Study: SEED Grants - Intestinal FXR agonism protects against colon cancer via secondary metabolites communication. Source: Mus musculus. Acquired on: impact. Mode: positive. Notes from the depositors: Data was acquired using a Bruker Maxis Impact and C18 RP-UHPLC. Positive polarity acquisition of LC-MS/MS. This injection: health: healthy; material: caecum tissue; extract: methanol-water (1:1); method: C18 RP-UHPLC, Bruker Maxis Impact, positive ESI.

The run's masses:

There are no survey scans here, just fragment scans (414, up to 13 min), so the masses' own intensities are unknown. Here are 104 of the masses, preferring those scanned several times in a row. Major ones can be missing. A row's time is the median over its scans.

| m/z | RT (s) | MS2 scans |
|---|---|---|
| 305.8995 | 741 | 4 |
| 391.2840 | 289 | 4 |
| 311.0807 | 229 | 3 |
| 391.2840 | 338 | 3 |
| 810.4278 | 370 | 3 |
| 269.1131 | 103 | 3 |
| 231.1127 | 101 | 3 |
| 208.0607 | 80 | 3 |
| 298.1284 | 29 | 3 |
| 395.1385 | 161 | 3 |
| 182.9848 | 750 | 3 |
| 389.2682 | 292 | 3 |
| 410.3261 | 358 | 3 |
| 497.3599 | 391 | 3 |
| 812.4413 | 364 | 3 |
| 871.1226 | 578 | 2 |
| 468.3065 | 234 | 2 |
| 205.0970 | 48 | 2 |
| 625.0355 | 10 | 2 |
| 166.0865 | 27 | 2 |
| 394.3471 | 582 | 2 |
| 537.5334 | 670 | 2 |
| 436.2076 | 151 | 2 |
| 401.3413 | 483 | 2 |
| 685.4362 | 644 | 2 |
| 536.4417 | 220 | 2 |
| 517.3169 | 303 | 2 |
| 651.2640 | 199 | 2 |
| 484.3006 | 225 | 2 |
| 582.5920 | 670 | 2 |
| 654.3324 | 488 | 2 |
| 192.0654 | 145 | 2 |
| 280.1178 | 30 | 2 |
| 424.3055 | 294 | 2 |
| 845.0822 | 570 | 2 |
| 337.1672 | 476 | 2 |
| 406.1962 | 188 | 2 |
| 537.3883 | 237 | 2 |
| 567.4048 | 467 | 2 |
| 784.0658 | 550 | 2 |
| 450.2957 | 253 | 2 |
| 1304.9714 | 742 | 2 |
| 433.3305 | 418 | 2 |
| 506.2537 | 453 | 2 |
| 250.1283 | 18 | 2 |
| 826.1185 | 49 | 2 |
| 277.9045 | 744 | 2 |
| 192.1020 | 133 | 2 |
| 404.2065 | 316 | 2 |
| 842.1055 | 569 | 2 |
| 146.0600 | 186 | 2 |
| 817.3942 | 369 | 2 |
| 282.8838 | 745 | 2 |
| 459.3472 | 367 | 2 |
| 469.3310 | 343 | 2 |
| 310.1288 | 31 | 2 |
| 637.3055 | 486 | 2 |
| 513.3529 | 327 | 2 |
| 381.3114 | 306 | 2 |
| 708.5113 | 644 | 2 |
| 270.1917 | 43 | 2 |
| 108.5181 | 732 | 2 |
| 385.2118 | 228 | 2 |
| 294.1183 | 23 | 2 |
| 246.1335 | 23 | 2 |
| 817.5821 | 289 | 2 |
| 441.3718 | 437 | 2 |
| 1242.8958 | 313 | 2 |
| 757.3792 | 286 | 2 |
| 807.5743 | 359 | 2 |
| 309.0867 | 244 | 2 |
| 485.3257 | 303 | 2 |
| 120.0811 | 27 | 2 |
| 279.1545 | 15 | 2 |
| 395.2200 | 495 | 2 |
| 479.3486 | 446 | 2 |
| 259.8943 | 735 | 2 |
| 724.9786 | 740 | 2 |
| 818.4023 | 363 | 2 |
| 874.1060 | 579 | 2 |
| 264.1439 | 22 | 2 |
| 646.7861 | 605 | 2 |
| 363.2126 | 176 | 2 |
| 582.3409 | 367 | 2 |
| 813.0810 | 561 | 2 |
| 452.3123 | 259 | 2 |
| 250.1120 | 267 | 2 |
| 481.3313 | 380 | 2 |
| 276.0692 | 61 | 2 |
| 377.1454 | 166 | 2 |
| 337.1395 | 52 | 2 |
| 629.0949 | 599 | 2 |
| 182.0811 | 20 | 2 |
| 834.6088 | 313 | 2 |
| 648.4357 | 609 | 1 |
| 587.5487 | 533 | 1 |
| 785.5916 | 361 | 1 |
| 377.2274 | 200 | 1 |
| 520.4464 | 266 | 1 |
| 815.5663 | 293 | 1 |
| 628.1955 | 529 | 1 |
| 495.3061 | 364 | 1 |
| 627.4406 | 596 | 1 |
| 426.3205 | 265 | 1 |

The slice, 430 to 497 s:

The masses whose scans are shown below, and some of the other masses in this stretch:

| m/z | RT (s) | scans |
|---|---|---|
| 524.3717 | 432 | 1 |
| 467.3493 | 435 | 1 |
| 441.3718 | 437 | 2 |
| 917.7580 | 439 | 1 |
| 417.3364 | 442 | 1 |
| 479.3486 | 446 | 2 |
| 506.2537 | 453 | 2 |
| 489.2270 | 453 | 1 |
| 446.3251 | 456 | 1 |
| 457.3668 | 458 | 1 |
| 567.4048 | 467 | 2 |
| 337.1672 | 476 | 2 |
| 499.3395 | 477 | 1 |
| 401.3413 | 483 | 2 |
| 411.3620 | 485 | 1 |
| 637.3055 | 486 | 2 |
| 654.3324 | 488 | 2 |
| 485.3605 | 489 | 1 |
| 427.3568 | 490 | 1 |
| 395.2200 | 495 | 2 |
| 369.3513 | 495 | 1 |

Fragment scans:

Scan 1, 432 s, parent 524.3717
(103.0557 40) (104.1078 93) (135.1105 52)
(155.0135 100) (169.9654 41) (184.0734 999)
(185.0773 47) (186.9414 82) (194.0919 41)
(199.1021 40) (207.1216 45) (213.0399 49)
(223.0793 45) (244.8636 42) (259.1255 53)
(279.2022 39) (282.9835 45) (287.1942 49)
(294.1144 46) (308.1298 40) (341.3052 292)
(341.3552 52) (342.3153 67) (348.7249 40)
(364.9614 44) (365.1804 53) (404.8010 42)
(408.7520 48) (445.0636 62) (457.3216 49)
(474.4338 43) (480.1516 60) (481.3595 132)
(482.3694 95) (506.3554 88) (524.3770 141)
Level 3: LPC 18:0 | C26H54NO7P | [M+H]+.
Peaks:
  524.3770: precursor
  342.3153: C24H40N+
  341.3052: C21H41O3+
  184.0734: C5H15NO4P+
  104.1078: C5H14NO+

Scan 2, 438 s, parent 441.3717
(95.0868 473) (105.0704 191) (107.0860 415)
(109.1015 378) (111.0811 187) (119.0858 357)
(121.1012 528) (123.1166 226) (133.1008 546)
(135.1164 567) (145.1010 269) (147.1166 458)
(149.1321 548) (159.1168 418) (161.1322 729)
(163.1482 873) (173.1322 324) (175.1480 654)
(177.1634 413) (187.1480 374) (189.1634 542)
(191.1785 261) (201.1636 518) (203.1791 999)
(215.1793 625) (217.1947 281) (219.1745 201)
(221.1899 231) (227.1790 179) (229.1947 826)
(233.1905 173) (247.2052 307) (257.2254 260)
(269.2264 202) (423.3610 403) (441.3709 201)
Neutral formula C30H48O2 ([M+H]+); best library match Soyaspongenol C, SMILES CC1(C)C=CC2(C)CCC3(C)C(=CCC4C5(C)CCC(O)C(C)(CO)C5CCC43C)C2C1.
Peaks:
  441.3709: precursor
  269.2264: C20H29+
  247.2052: C17H27O+
  233.1905: C16H25O+
  229.1947: C17H25+
  227.1790: C17H23+
  221.1899: C15H25O+
  219.1745: C15H23O+
  217.1947: C16H25+
  215.1793: C16H23+
  203.1791: C15H23+
  201.1636: C15H21+
  189.1634: C14H21+
  187.1480: C14H19+
  177.1634: C13H21+
  175.1480: C13H19+
  173.1322: C13H17+
  163.1482: C12H19+
  161.1322: C12H17+
  159.1168: C12H15+
  149.1321: C11H17+
  147.1166: C11H15+
  145.1010: C11H13+
  135.1164: C10H15+
  133.1008: C10H13+
  123.1166: C9H15+
  121.1012: C9H13+
  119.0858: C9H11+
  111.0811: C7H11O+
  109.1015: C8H13+
  107.0860: C8H11+
  105.0704: C8H9+

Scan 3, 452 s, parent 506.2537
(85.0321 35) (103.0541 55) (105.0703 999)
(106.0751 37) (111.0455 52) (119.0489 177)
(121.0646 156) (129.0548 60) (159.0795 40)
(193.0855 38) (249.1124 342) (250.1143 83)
Tentatively Cc1ccc(C2OCC(C3OC(c4ccc(C)cc4)OC4COC(c5ccc(C)cc5)OC43)O2)cc1 or a related isomer (C30H32O6, [M+NH4]+).
Candidates for C30H32O6 [M+NH4]+, with the chance of each:
  Cc1ccc(C2OCC(C3OC(c4ccc(C)cc4)OC4COC(c5ccc(C)cc5)OC43)O2)cc1, p=0.19
  other, p=0.81
Peaks:
  249.1124: C14H17O4+
  159.0795: C11H11O+
  129.0548: C6H9O3+
  121.0646: C8H9O+
  119.0489: C8H7O+
  105.0703: C8H9+
  103.0541: C8H7+

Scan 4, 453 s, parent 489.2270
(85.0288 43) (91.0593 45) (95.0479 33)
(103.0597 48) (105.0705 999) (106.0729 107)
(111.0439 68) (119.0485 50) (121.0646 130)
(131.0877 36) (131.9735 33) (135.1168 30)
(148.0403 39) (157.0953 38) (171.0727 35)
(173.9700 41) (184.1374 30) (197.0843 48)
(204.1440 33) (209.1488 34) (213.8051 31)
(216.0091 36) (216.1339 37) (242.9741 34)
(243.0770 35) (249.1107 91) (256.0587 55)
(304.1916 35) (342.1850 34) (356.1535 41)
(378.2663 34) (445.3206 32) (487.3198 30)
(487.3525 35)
Elutes with scan 3, and the two masses fit one molecule, C30H32O6, as [M+NH4]+ there and [M+H]+ here. That would make the ion C30H33O6+.
Peaks:
  121.0646: C8H9O+
  119.0485: C8H7O+
  111.0439: C6H7O2+
  105.0705: C8H9+
  85.0288: C4H5O2+

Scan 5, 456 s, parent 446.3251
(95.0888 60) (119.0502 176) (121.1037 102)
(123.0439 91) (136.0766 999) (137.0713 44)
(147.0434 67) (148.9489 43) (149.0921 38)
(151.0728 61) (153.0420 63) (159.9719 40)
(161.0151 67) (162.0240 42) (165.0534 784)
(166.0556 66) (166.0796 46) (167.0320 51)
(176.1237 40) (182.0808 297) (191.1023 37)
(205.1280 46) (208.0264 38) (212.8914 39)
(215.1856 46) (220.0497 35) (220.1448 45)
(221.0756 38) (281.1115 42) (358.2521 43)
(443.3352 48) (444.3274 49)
Ion formula C27H44NO4+; adduct and structure open. A better scan would help confirm this.
Peaks:
  358.2521: C26H32N+
  182.0808: C9H12NO3+
  147.0434: C9H7O2+
  136.0766: C8H10NO+
  123.0439: C7H7O2+

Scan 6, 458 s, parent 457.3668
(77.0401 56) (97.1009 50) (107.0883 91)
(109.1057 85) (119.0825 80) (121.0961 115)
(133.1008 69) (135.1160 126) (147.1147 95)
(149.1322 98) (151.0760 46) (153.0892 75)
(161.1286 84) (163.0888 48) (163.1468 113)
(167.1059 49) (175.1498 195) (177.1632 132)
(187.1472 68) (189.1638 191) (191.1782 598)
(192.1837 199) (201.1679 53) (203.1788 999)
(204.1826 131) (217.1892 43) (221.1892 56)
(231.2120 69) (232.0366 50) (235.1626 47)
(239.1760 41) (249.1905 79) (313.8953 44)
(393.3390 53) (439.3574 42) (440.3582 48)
Best ion formula, uncertain: C30H49O3+. Another ion of the same compound would help confirm this.
Peaks:
  439.3574: C30H47O2+ loss of H2O
  221.1892: C15H25O+
  203.1788: C15H23+
  189.1638: C14H21+
  187.1472: C14H19+
  177.1632: C13H21+
  167.1059: C10H15O2+
  151.0760: C9H11O2+
  149.1322: C11H17+
  135.1160: C10H15+
  133.1008: C10H13+
  97.1009: C7H13+

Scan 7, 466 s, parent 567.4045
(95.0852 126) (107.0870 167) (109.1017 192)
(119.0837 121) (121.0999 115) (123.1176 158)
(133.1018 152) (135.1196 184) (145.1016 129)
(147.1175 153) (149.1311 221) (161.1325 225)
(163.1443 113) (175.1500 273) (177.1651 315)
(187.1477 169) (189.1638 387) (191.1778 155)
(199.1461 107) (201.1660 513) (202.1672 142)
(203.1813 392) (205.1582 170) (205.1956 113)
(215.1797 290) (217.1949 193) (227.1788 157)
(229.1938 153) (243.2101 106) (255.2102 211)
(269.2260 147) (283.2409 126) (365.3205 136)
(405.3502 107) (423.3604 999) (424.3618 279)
Best ion formula, uncertain: C36H55O5+.

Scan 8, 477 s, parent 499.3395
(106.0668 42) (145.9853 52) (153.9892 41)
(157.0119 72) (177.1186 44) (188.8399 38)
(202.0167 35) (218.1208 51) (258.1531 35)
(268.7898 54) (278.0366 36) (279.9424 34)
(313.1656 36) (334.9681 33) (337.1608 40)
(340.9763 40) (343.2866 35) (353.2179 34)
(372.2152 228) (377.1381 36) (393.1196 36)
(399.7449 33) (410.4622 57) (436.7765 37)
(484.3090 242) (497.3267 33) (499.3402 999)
Best ion formula, uncertain: C24H52O8P+. A better scan would help confirm this.

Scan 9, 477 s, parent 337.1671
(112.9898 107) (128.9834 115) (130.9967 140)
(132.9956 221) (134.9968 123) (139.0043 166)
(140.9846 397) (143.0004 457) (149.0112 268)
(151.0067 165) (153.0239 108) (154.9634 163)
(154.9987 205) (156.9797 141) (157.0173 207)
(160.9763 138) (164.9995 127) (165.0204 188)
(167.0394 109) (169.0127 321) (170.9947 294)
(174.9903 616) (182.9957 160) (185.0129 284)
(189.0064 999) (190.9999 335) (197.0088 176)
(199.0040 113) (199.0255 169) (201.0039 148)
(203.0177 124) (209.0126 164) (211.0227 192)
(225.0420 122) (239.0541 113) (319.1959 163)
Reads as metal adduct ion.

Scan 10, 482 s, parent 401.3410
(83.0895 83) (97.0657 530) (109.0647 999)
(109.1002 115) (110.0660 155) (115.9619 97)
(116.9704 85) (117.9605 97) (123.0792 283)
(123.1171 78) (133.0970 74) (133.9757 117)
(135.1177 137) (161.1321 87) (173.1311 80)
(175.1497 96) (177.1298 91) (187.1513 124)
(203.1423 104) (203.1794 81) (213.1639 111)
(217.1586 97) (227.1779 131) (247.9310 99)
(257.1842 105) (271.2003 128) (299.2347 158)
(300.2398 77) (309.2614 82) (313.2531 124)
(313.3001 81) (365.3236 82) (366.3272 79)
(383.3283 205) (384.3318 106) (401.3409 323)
C27H45O2+; most likely C27H44O2 as [M+H]+. No structure assigned. Class: Steroids and steroid derivatives.
Candidates for C27H44O2 [M+H]+, with the chance of each:
  CCC(CCC(C)(C)O)C1CCC2C3CCC4=CC(=O)CCC4(C)C3CCC12C, p=0.06
  alfacalcidol, C=C1C(=CC=C2CCCC3(C)C2CCC3C(C)CCCC(C)C)CC(O)CC1O, p=0.06
  cholesta-5,7-dien-3beta,25-diol, CC(CCCC(C)(C)O)C1CCC2C3=CC=C4CC(O)CCC4(C)C3CCC21C, p=0.04
  CC(C)CC(O)CC(C)C1CCC2C3CCC4=CC(=O)CCC4(C)C3CCC12C, p=0.04
  CC(C)CCCC(C)C1(O)CCC2C3CCC4=CC(=O)CCC4(C)C3CCC21C, p=0.03
  other, p=0.77
Peaks:
  401.3409: precursor
  313.2531: C22H33O+ loss of C5H12O
  217.1586: C15H21O+
  213.1639: C16H21+
  203.1794: C15H23+
  203.1423: C14H19O+
  161.1321: C12H17+
  135.1177: C10H15+
  123.1171: C9H15+
  109.0647: C7H9O+
  97.0657: C6H9O+

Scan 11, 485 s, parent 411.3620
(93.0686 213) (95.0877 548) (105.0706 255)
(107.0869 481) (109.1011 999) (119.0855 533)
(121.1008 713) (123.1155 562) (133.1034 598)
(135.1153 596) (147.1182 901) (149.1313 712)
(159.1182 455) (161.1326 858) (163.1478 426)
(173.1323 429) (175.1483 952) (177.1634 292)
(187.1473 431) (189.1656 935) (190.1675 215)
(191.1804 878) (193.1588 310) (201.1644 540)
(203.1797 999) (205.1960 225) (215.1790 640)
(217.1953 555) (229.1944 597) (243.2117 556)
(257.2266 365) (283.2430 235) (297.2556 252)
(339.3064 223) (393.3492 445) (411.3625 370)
C29H47O+; most likely C29H46O as [M+H]+. No structure assigned. Class: Prenol lipids.
Candidates for C29H46O [M+H]+, with the chance of each:
  CC1(C)CCC2CCC3(C)C(=CCC4C5(C)CCC(=O)C(C)(C)C5CCC43C)C2C1, p=0.29
  CC1CCC2(C)CCC3(C)C(=CCC4C5(C)CCC(=O)C(C)C5CCC43C)C2C1C, p=0.03
  other, p=0.68
Peaks:
  411.3625: precursor
  283.2430: C21H31+
  257.2266: C19H29+
  243.2117: C18H27+
  229.1944: C17H25+
  217.1953: C16H25+
  215.1790: C16H23+
  205.1960: C15H25+
  203.1797: C15H23+
  201.1644: C15H21+
  193.1588: C13H21O+
  191.1804: C14H23+
  187.1473: C14H19+
  177.1634: C13H21+
  175.1483: C13H19+
  173.1323: C13H17+
  163.1478: C12H19+
  161.1326: C12H17+
  121.1008: C9H13+
  119.0855: C9H11+
  109.1011: C8H13+
  105.0706: C8H9+

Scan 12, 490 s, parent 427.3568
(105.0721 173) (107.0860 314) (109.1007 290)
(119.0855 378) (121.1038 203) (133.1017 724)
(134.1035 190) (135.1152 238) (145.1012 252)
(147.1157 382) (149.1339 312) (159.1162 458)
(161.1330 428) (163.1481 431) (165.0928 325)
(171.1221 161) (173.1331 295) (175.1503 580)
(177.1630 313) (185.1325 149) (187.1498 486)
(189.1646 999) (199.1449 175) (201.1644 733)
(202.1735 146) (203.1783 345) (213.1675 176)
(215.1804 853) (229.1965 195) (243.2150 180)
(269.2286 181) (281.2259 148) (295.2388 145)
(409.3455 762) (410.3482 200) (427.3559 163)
Ion formula C29H47O2+; adduct and structure open.
Peaks:
  427.3559: precursor
  409.3455: C29H45O+ loss of H2O
  281.2259: C21H29+
  215.1804: C16H23+
  201.1644: C15H21+
  189.1646: C14H21+
  185.1325: C14H17+
  177.1630: C13H21+
  173.1331: C13H17+
  163.1481: C12H19+
  161.1330: C12H17+
  159.1162: C12H15+
  145.1012: C11H13+
  133.1017: C10H13+
  119.0855: C9H11+
  109.1007: C8H13+
  107.0860: C8H11+

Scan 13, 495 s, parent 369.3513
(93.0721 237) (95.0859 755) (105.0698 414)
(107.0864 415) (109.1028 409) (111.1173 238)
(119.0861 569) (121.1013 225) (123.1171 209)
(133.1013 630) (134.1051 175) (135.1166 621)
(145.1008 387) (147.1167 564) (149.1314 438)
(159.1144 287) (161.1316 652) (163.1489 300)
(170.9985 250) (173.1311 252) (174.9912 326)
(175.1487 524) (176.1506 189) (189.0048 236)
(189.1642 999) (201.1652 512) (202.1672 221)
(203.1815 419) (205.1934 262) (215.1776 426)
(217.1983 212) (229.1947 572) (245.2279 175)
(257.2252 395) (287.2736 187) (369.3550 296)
Ion formula C27H45+; adduct and structure open. Class: Steroids and steroid derivatives.
Peaks:
  369.3550: precursor
  287.2736: C21H35+ loss of C6H10
  229.1947: C17H25+
  189.1642: C14H21+
  175.1487: C13H19+
  163.1489: C12H19+
  161.1316: C12H17+
  147.1167: C11H15+
  145.1008: C11H13+
  135.1166: C10H15+
  133.1013: C10H13+
  123.1171: C9H15+
  121.1013: C9H13+
  119.0861: C9H11+
  111.1173: C8H15+
  107.0864: C8H11+
  105.0698: C8H9+
  95.0859: C7H11+

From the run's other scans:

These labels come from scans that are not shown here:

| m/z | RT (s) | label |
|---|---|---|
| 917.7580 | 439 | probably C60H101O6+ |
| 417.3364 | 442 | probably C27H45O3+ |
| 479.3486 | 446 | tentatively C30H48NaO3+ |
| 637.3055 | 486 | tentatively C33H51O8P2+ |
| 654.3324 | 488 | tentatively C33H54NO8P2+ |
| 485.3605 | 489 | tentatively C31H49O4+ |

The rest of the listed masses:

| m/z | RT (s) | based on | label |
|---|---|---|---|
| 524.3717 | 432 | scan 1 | LPC 18:0, C26H54NO7P [M+H]+ |
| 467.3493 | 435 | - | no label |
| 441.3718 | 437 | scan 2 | putatively Soyaspongenol C, C30H48O2 [M+H]+ |
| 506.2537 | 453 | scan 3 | tentatively Cc1ccc(C2OCC(C3OC(c4ccc(C)cc4)OC4COC(c5ccc(C)cc5)OC43)O2)cc1 or an isomer, C30H32O6 [M+NH4]+, usually a lab contaminant |
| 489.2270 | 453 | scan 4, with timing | probably [M+H]+ of the molecule that gives 506.2537 (C30H32O6), usually a lab contaminant |
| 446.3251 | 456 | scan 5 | probably C27H44NO4+ |
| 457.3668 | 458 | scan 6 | tentatively C30H49O3+ |
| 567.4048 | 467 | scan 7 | tentatively C36H55O5+ |
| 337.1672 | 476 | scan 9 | probably a metal adduct ion |
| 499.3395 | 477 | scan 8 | tentatively C24H52O8P+ |
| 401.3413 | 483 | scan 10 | probably C27H44O2 [M+H]+ |
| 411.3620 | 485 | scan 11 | probably C29H46O [M+H]+ |
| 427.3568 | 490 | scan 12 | C29H47O2+ |
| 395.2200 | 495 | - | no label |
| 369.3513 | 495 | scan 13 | C27H45+ |

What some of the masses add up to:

- At 453 s, 2 masses probably come from one molecule, tentatively Cc1ccc(C2OCC(C3OC(c4ccc(C)cc4)OC4COC(c5ccc(C)cc5)OC43)O2)cc1 or an isomer (C30H32O6), usually a lab contaminant: 506.2537 [M+NH4]+ and 489.2270 [M+H]+.